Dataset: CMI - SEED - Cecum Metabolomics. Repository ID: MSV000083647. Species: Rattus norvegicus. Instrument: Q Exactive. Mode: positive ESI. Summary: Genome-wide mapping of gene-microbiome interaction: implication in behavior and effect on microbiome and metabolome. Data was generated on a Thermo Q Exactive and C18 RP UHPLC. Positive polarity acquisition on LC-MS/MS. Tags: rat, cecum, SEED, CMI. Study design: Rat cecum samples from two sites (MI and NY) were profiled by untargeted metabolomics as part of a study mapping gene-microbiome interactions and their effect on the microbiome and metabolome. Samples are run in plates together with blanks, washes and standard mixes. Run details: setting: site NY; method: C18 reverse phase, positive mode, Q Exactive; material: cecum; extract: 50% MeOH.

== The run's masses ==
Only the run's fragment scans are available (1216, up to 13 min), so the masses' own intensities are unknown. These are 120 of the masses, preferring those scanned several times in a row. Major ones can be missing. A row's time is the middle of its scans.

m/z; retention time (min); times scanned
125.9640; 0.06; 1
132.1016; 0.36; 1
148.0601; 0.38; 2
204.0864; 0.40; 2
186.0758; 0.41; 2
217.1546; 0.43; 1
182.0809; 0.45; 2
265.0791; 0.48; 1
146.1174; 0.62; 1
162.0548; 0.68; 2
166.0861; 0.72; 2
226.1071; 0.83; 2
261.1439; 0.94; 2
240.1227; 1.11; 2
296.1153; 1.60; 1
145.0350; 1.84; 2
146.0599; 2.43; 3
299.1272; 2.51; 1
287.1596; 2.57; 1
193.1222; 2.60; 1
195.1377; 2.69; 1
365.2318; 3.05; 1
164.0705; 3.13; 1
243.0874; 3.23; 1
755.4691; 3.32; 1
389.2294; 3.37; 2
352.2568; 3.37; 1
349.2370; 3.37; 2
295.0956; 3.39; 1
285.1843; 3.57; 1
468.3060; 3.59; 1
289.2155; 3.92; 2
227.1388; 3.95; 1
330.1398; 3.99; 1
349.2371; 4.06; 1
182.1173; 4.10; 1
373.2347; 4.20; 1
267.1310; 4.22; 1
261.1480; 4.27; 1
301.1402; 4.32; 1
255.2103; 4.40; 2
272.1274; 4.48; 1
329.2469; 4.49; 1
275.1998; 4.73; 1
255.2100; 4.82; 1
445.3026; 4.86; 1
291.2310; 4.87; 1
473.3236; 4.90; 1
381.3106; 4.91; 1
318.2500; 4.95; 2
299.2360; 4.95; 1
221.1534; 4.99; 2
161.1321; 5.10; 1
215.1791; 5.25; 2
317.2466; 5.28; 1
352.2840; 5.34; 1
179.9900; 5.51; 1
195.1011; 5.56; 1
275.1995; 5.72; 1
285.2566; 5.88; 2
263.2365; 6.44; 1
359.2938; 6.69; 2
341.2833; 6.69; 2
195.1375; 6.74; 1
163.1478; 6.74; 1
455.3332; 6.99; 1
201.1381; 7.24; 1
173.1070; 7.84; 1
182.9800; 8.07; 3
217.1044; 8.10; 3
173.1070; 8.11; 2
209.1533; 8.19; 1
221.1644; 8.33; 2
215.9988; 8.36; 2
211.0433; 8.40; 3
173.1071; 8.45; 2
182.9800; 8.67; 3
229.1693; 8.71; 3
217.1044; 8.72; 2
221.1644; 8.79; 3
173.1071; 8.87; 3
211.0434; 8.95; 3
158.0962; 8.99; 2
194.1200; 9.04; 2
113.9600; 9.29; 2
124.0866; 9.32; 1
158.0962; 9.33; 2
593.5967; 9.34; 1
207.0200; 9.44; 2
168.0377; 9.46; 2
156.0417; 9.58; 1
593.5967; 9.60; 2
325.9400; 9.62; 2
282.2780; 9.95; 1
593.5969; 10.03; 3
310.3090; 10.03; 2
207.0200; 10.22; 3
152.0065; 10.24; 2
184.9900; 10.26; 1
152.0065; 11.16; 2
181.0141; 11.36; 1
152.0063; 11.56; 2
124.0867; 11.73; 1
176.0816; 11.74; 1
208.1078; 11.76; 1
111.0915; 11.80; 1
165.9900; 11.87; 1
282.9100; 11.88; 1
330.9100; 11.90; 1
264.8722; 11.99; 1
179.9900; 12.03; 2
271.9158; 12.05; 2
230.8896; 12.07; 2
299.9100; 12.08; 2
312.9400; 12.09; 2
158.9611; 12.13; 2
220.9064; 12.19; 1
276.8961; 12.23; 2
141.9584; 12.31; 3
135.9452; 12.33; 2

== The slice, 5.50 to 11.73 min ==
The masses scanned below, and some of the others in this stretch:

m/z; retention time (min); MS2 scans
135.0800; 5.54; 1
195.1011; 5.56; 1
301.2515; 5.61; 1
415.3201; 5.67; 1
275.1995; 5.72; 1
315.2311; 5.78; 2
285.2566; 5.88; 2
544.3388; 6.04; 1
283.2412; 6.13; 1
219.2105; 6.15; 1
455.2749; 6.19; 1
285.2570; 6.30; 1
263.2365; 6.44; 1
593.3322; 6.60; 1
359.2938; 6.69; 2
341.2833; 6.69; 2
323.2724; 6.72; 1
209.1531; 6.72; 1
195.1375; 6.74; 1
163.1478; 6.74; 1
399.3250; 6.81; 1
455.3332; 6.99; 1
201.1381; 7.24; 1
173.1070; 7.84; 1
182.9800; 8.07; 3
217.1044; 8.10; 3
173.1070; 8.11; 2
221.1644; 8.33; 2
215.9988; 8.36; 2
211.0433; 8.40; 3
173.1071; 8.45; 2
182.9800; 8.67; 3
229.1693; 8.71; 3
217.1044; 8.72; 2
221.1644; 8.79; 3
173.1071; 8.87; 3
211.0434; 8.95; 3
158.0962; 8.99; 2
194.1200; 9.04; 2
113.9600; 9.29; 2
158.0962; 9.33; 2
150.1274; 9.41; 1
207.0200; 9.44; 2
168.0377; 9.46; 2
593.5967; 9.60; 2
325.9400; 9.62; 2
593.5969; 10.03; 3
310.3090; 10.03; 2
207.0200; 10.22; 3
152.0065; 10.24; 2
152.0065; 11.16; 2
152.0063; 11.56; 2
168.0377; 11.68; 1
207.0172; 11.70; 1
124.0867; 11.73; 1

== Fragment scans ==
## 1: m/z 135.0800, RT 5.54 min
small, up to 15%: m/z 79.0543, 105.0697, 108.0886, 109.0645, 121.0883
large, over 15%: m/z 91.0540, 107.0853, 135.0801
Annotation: C9H11O+; most likely C9H10O as [M+H]+. No structure assigned. Confidence 0.88. Class: Benzene and substituted derivatives.
Annotated peaks:
79.0543 = C6H7+ loss of C3H4O
91.0540 = C7H7+ loss of C2H4O
105.0697 = C8H9+ loss of CH2O
107.0853 = C8H11+ loss of CO
109.0645 = C7H9O+ loss of C2H2
135.0801 = C9H11O+ (precursor)
Chance of each structure for C9H10O [M+H]+:
0.15 3,4-Dimethylbenzaldehyde, Cc1ccc(C=O)cc1C
0.07 2,4-Dimethylbenzaldehyde, Cc1ccc(C=O)c(C)c1
0.04 3,5-Dimethylbenzaldehyde, Cc1cc(C)cc(C=O)c1
0.74 not listed

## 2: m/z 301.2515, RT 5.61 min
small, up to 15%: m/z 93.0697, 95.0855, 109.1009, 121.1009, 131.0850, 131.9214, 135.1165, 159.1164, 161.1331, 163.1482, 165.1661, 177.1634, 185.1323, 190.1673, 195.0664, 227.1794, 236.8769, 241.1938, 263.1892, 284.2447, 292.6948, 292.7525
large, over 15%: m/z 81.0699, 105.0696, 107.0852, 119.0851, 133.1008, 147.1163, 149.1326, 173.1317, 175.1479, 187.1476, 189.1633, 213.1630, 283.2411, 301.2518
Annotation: Composition C21H33O+; not identified further. Confidence 1.00.
Annotated peaks:
81.0699 = C6H9+
93.0697 = C7H9+
95.0855 = C7H11+
105.0696 = C8H9+
107.0852 = C8H11+
109.1009 = C8H13+
119.0851 = C9H11+
121.1009 = C9H13+
131.0850 = C10H11+
133.1008 = C10H13+
135.1165 = C10H15+
147.1163 = C11H15+
149.1326 = C11H17+
159.1164 = C12H15+
161.1331 = C12H17+
163.1482 = C12H19+
173.1317 = C13H17+
175.1479 = C13H19+
177.1634 = C13H21+
185.1323 = C14H17+
187.1476 = C14H19+
189.1633 = C14H21+
213.1630 = C16H21+ loss of C5H12O
227.1794 = C17H23+ loss of C4H10O
241.1938 = C18H25+ loss of C3H8O
283.2411 = C21H31+ loss of H2O
301.2518 = C21H33O+ (precursor)

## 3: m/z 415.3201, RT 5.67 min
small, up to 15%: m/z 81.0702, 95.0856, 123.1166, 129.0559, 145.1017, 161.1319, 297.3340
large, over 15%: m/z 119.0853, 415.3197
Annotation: Composition C27H43O3+; not identified further. Confidence 1.00.
Annotated peaks:
81.0702 = C6H9+
95.0856 = C7H11+
119.0853 = C9H11+
123.1166 = C9H15+
145.1017 = C11H13+
161.1319 = C12H17+
415.3197 = C27H43O3+ (precursor)

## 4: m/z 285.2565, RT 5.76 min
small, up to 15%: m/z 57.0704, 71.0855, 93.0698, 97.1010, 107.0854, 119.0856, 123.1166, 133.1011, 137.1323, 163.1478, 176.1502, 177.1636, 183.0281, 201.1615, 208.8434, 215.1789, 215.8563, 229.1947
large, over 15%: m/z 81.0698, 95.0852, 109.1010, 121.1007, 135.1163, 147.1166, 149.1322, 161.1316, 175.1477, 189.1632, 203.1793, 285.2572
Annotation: Composition C21H33+; not identified further. Confidence 1.00. Class: Steroids and steroid derivatives.
Annotated peaks:
57.0704 = C4H9+
71.0855 = C5H11+
81.0698 = C6H9+
93.0698 = C7H9+
95.0852 = C7H11+
97.1010 = C7H13+
107.0854 = C8H11+
109.1010 = C8H13+
119.0856 = C9H11+
121.1007 = C9H13+
123.1166 = C9H15+
133.1011 = C10H13+
135.1163 = C10H15+
137.1323 = C10H17+
147.1166 = C11H15+
149.1322 = C11H17+
161.1316 = C12H17+
163.1478 = C12H19+
175.1477 = C13H19+
177.1636 = C13H21+
189.1632 = C14H21+ loss of C7H12
203.1793 = C15H23+ loss of C6H10
215.1789 = C16H23+ loss of C5H10
229.1947 = C17H25+ loss of C4H8
285.2572 = C21H33+ (precursor)
Chance of each structure:
0.46 pregnanediol, CC(O)C1CCC2C3CCC4CC(O)CCC4(C)C3CCC12C as [M+H-2H2O]+
0.04 5alpha-pregnene-3beta-ol, C=CC1CCC2C3CCC4CC(O)CCC4(C)C3CCC12C as [M+H-H2O]+
0.50 not listed

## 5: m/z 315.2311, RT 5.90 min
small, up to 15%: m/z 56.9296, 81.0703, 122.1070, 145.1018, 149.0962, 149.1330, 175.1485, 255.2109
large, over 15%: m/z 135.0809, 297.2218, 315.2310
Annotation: Tentatively 16-Dehydropregnenolone, CC(=O)C1=CCC2C3CC=C4CC(O)CCC4(C)C3CCC12C (C21H30O2, [M+H]+). Confidence 0.57.
Annotated peaks:
81.0703 = C6H9+
135.0809 = C9H11O+
145.1018 = C11H13+
149.0962 = C10H13O+
149.1330 = C11H17+
175.1485 = C13H19+
255.2109 = C19H27+ loss of C2H4O2
297.2218 = C21H29O+ loss of H2O
315.2310 = C21H31O2+ (precursor)
Chance of each structure:
0.57 16-Dehydropregnenolone, CC(=O)C1=CCC2C3CC=C4CC(O)CCC4(C)C3CCC12C as [M+H]+
0.07 17alpha-hydroxypregnenolone, CC(=O)C1(O)CCC2C3CC=C4CC(O)CCC4(C)C3CCC21C as [M+H-H2O]+
0.04 CC(=O)C1=CCC2(C)C(CCC3C4CCC(=O)C4(C)CCC32)C1 as [M+H]+
0.04 C=C1CCC(O)CC1=CC=C1CCCC2(C)C(C(C)=O)CCC12 as [M+H]+
0.28 not listed

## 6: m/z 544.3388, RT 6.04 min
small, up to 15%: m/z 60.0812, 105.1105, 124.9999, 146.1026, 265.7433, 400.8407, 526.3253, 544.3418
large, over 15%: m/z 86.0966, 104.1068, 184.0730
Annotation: lysophosphatidylcholine; LPC 20:4; C28H50NO7P; [M+H]+.
Annotated peaks:
86.0966 = C5H12N+
104.1068 = C5H14NO+
124.9999 = C2H6O4P+
184.0730 = C5H15NO4P+
544.3418 = C28H51NO7P+ (precursor)

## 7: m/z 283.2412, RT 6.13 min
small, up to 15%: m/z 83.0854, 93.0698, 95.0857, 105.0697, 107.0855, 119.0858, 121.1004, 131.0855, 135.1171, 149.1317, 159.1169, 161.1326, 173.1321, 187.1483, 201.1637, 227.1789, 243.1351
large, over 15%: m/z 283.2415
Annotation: Composition C21H31+; not identified further. Confidence 0.97.
Annotated peaks:
83.0854 = C6H11+
93.0698 = C7H9+
95.0857 = C7H11+
105.0697 = C8H9+
107.0855 = C8H11+
119.0858 = C9H11+
121.1004 = C9H13+
131.0855 = C10H11+
135.1171 = C10H15+
149.1317 = C11H17+
159.1169 = C12H15+
161.1326 = C12H17+
173.1321 = C13H17+
187.1483 = C14H19+ loss of C7H12
201.1637 = C15H21+ loss of C6H10
227.1789 = C17H23+ loss of C4H8
283.2415 = C21H31+ (precursor)

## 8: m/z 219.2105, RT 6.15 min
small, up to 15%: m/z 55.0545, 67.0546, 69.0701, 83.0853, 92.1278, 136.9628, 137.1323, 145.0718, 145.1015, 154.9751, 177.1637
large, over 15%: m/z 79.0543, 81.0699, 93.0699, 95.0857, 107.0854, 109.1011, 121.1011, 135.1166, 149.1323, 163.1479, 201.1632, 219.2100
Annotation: Composition C16H27+; not identified further. Confidence 1.00.
Annotated peaks:
55.0545 = C4H7+
67.0546 = C5H7+
69.0701 = C5H9+
79.0543 = C6H7+
81.0699 = C6H9+
83.0853 = C6H11+
93.0699 = C7H9+
95.0857 = C7H11+
107.0854 = C8H11+
109.1011 = C8H13+
121.1011 = C9H13+ loss of C7H14
135.1166 = C10H15+ loss of C6H12
137.1323 = C10H17+ loss of C6H10
149.1323 = C11H17+ loss of C5H10
163.1479 = C12H19+ loss of C4H8
177.1637 = C13H21+ loss of C3H6
219.2100 = C16H27+ (precursor)

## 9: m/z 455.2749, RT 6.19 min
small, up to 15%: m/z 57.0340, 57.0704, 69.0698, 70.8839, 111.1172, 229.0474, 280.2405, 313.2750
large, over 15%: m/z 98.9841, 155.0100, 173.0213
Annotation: C21H44O8P+; most likely C21H43O8P as [M+H]+. No structure assigned. Confidence 0.96. Class: Glycerophospholipids.
Annotated peaks:
57.0340 = C3H5O+
69.0698 = C5H9+
98.9841 = H4O4P+
155.0100 = C3H8O5P+
173.0213 = C3H10O6P+
229.0474 = C6H14O7P+

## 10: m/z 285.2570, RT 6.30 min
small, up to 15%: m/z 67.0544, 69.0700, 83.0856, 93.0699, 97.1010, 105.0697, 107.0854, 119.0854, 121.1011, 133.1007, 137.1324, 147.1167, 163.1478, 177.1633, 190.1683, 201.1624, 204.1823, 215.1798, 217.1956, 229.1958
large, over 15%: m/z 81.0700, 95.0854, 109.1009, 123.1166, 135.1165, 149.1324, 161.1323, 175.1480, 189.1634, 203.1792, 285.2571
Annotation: Composition C21H33+; not identified further. Confidence 1.00.
Annotated peaks:
67.0544 = C5H7+
69.0700 = C5H9+
81.0700 = C6H9+
83.0856 = C6H11+
93.0699 = C7H9+
95.0854 = C7H11+
97.1010 = C7H13+
105.0697 = C8H9+
107.0854 = C8H11+
109.1009 = C8H13+
119.0854 = C9H11+
121.1011 = C9H13+
123.1166 = C9H15+
133.1007 = C10H13+
135.1165 = C10H15+
137.1324 = C10H17+
147.1167 = C11H15+
149.1324 = C11H17+
161.1323 = C12H17+
163.1478 = C12H19+
175.1480 = C13H19+
177.1633 = C13H21+
189.1634 = C14H21+ loss of C7H12
203.1792 = C15H23+ loss of C6H10
215.1798 = C16H23+ loss of C5H10
217.1956 = C16H25+ loss of C5H8
285.2571 = C21H33+ (precursor)

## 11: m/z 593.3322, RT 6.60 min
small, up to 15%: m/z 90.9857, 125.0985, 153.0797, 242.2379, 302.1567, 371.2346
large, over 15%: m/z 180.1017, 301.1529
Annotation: C33H45N4O6+; most likely C33H44N4O6 as [M+H]+. No structure assigned. Confidence 0.99.
Annotated peaks:
180.1017 = C10H14NO2+
301.1529 = C17H21N2O3+

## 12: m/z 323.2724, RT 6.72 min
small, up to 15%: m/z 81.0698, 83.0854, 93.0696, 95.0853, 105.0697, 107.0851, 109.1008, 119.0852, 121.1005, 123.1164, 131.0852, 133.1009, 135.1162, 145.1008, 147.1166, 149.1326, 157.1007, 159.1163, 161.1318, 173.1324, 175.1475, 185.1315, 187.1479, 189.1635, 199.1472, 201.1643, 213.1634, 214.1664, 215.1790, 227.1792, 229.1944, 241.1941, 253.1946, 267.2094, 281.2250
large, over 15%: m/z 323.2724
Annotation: Composition C24H35+; not identified further. Confidence 0.94.
Annotated peaks:
81.0698 = C6H9+
83.0854 = C6H11+
93.0696 = C7H9+
95.0853 = C7H11+
105.0697 = C8H9+
107.0851 = C8H11+
109.1008 = C8H13+
119.0852 = C9H11+
121.1005 = C9H13+
123.1164 = C9H15+
131.0852 = C10H11+
133.1009 = C10H13+
135.1162 = C10H15+
145.1008 = C11H13+
147.1166 = C11H15+
149.1326 = C11H17+
157.1007 = C12H13+
159.1163 = C12H15+
161.1318 = C12H17+
173.1324 = C13H17+
175.1475 = C13H19+
185.1315 = C14H17+
187.1479 = C14H19+
189.1635 = C14H21+
199.1472 = C15H19+
201.1643 = C15H21+
213.1634 = C16H21+
215.1790 = C16H23+
227.1792 = C17H23+ loss of C7H12
229.1944 = C17H25+ loss of C7H10
241.1941 = C18H25+ loss of C6H10
253.1946 = C19H25+ loss of C5H10
267.2094 = C20H27+ loss of C4H8
281.2250 = C21H29+ loss of C3H6
323.2724 = C24H35+ (precursor)

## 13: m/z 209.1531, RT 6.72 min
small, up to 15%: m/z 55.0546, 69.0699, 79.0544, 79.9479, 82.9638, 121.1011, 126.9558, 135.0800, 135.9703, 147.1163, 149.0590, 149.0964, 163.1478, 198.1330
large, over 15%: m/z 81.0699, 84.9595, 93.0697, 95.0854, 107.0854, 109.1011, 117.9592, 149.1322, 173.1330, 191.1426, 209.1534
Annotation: Composition C13H21O2+; not identified further. Confidence 1.00.
Annotated peaks:
55.0546 = C4H7+
69.0699 = C5H9+
79.0544 = C6H7+
81.0699 = C6H9+
93.0697 = C7H9+
95.0854 = C7H11+
107.0854 = C8H11+
109.1011 = C8H13+
121.1011 = C9H13+ loss of C4H8O2
135.0800 = C9H11O+ loss of C4H10O
147.1163 = C11H15+ loss of C2H6O2
149.0964 = C10H13O+ loss of C3H8O
149.1322 = C11H17+ loss of C2H4O2
163.1478 = C12H19+ loss of CH2O2
173.1330 = C13H17+ loss of 2 H2O
191.1426 = C13H19O+ loss of H2O
209.1534 = C13H21O2+ (precursor)

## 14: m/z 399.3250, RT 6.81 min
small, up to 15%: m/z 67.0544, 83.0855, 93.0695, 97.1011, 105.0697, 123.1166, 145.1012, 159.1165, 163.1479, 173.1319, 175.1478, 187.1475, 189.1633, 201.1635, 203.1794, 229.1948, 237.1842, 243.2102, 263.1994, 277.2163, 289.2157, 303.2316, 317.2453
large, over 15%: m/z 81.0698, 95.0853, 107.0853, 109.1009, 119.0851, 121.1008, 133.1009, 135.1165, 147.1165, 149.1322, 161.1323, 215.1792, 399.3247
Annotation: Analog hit: ChenoDeoxyCholic acid | CC(CCC(=O)O)C1CCC2C3C(O)CC4CC(O)CCC4(C)C3CCC12C | [M+H-2H2O]+ | delta +42.0470 | +C3H6. That gives C27H43O2+.
Annotated peaks:
67.0544 = C5H7+
81.0698 = C6H9+
83.0855 = C6H11+
93.0695 = C7H9+
95.0853 = C7H11+
97.1011 = C7H13+
105.0697 = C8H9+
107.0853 = C8H11+
109.1009 = C8H13+
119.0851 = C9H11+
121.1008 = C9H13+
123.1166 = C9H15+
133.1009 = C10H13+
135.1165 = C10H15+
145.1012 = C11H13+
147.1165 = C11H15+
149.1322 = C11H17+
159.1165 = C12H15+
161.1323 = C12H17+
163.1479 = C12H19+
173.1319 = C13H17+
175.1478 = C13H19+
187.1475 = C14H19+
189.1633 = C14H21+
201.1635 = C15H21+
203.1794 = C15H23+
215.1792 = C16H23+
229.1948 = C17H25+
237.1842 = C15H25O2+
243.2102 = C18H27+
263.1994 = C17H27O2+
277.2163 = C18H29O2+
289.2157 = C19H29O2+
303.2316 = C20H31O2+ loss of C7H12
399.3247 = C27H43O2+ (precursor)

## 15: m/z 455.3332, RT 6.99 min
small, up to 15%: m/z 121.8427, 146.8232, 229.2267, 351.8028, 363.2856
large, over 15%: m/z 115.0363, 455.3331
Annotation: C24H48NaO6+; most likely C24H48O6 as [M+Na]+. No structure assigned. Confidence 0.99.
Annotated peaks:
115.0363 = C3H8NaO3+
363.2856 = C21H40NaO3+ loss of C3H8O3
455.3331 = C24H48NaO6+ (precursor)

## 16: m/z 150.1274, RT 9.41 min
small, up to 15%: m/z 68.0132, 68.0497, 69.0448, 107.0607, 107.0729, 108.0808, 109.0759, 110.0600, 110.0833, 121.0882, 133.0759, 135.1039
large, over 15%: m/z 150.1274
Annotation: Composition C10H16N+; not identified further. Confidence 0.98.
Annotated peaks:
68.0497 = C4H6N+ loss of C6H10
107.0729 = C7H9N+•
108.0808 = C7H10N+ loss of C3H6
121.0882 = C8H11N+•
135.1039 = C9H13N+•
150.1274 = C10H16N+ (precursor)

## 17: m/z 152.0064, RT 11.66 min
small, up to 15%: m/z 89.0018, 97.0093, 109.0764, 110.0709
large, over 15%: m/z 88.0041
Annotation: Formula: undetermined. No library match.

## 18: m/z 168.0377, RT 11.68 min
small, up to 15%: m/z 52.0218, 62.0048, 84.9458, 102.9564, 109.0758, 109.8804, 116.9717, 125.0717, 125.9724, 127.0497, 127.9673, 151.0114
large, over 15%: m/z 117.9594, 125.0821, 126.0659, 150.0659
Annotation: Formula: undetermined. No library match.

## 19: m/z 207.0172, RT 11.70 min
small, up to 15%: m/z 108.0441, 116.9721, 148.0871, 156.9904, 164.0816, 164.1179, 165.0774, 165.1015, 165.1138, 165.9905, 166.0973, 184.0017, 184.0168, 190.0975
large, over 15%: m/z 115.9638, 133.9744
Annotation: Reads as inorganic or metal-containing ion. This scan alone may not settle the call. Confidence 0.78.

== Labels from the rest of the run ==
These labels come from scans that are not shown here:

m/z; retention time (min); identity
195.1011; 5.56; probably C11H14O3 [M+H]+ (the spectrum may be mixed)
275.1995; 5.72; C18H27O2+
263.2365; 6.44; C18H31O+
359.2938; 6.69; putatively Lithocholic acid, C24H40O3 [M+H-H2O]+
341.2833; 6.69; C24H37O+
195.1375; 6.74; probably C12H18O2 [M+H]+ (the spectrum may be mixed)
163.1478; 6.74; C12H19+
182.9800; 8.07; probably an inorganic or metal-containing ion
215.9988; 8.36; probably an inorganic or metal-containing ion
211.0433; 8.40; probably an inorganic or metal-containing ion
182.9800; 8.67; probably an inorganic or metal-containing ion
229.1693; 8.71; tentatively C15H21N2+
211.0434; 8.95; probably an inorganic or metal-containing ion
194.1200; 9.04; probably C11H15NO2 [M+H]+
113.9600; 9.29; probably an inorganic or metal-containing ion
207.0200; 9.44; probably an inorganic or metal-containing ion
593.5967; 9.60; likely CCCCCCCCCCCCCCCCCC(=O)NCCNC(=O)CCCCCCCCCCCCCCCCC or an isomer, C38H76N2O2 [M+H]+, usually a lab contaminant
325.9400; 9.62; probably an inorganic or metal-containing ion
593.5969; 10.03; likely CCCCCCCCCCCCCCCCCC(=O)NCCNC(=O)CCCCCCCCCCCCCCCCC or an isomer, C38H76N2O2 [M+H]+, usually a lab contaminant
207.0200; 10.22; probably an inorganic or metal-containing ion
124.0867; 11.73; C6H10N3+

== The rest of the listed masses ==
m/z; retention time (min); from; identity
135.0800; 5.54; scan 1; probably C9H10O [M+H]+
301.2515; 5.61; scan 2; C21H33O+
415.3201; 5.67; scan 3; C27H43O3+
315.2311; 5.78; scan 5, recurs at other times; tentatively 16-Dehydropregnenolone, C21H30O2 [M+H]+ (perhaps background, or a peak's tail)
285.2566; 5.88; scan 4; C21H33+
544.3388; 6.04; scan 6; LPC 20:4, C28H50NO7P [M+H]+
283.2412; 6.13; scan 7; C21H31+
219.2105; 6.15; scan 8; C16H27+
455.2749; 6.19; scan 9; probably C21H43O8P [M+H]+
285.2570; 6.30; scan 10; C21H33+
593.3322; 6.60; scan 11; probably C33H44N4O6 [M+H]+
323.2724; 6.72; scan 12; C24H35+
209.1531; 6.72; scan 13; C13H21O2+
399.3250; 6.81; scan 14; C27H43O2+
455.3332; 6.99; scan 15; probably C24H48O6 [M+Na]+
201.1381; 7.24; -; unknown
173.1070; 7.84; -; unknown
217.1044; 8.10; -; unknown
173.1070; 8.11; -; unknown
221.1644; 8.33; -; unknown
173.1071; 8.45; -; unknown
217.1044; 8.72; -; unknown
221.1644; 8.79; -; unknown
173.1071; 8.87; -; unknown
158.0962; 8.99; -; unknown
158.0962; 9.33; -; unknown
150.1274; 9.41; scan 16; C10H16N+
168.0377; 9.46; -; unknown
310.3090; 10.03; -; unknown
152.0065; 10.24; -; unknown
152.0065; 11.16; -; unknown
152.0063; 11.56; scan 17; unknown
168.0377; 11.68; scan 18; unknown
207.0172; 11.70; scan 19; probably an inorganic or metal-containing ion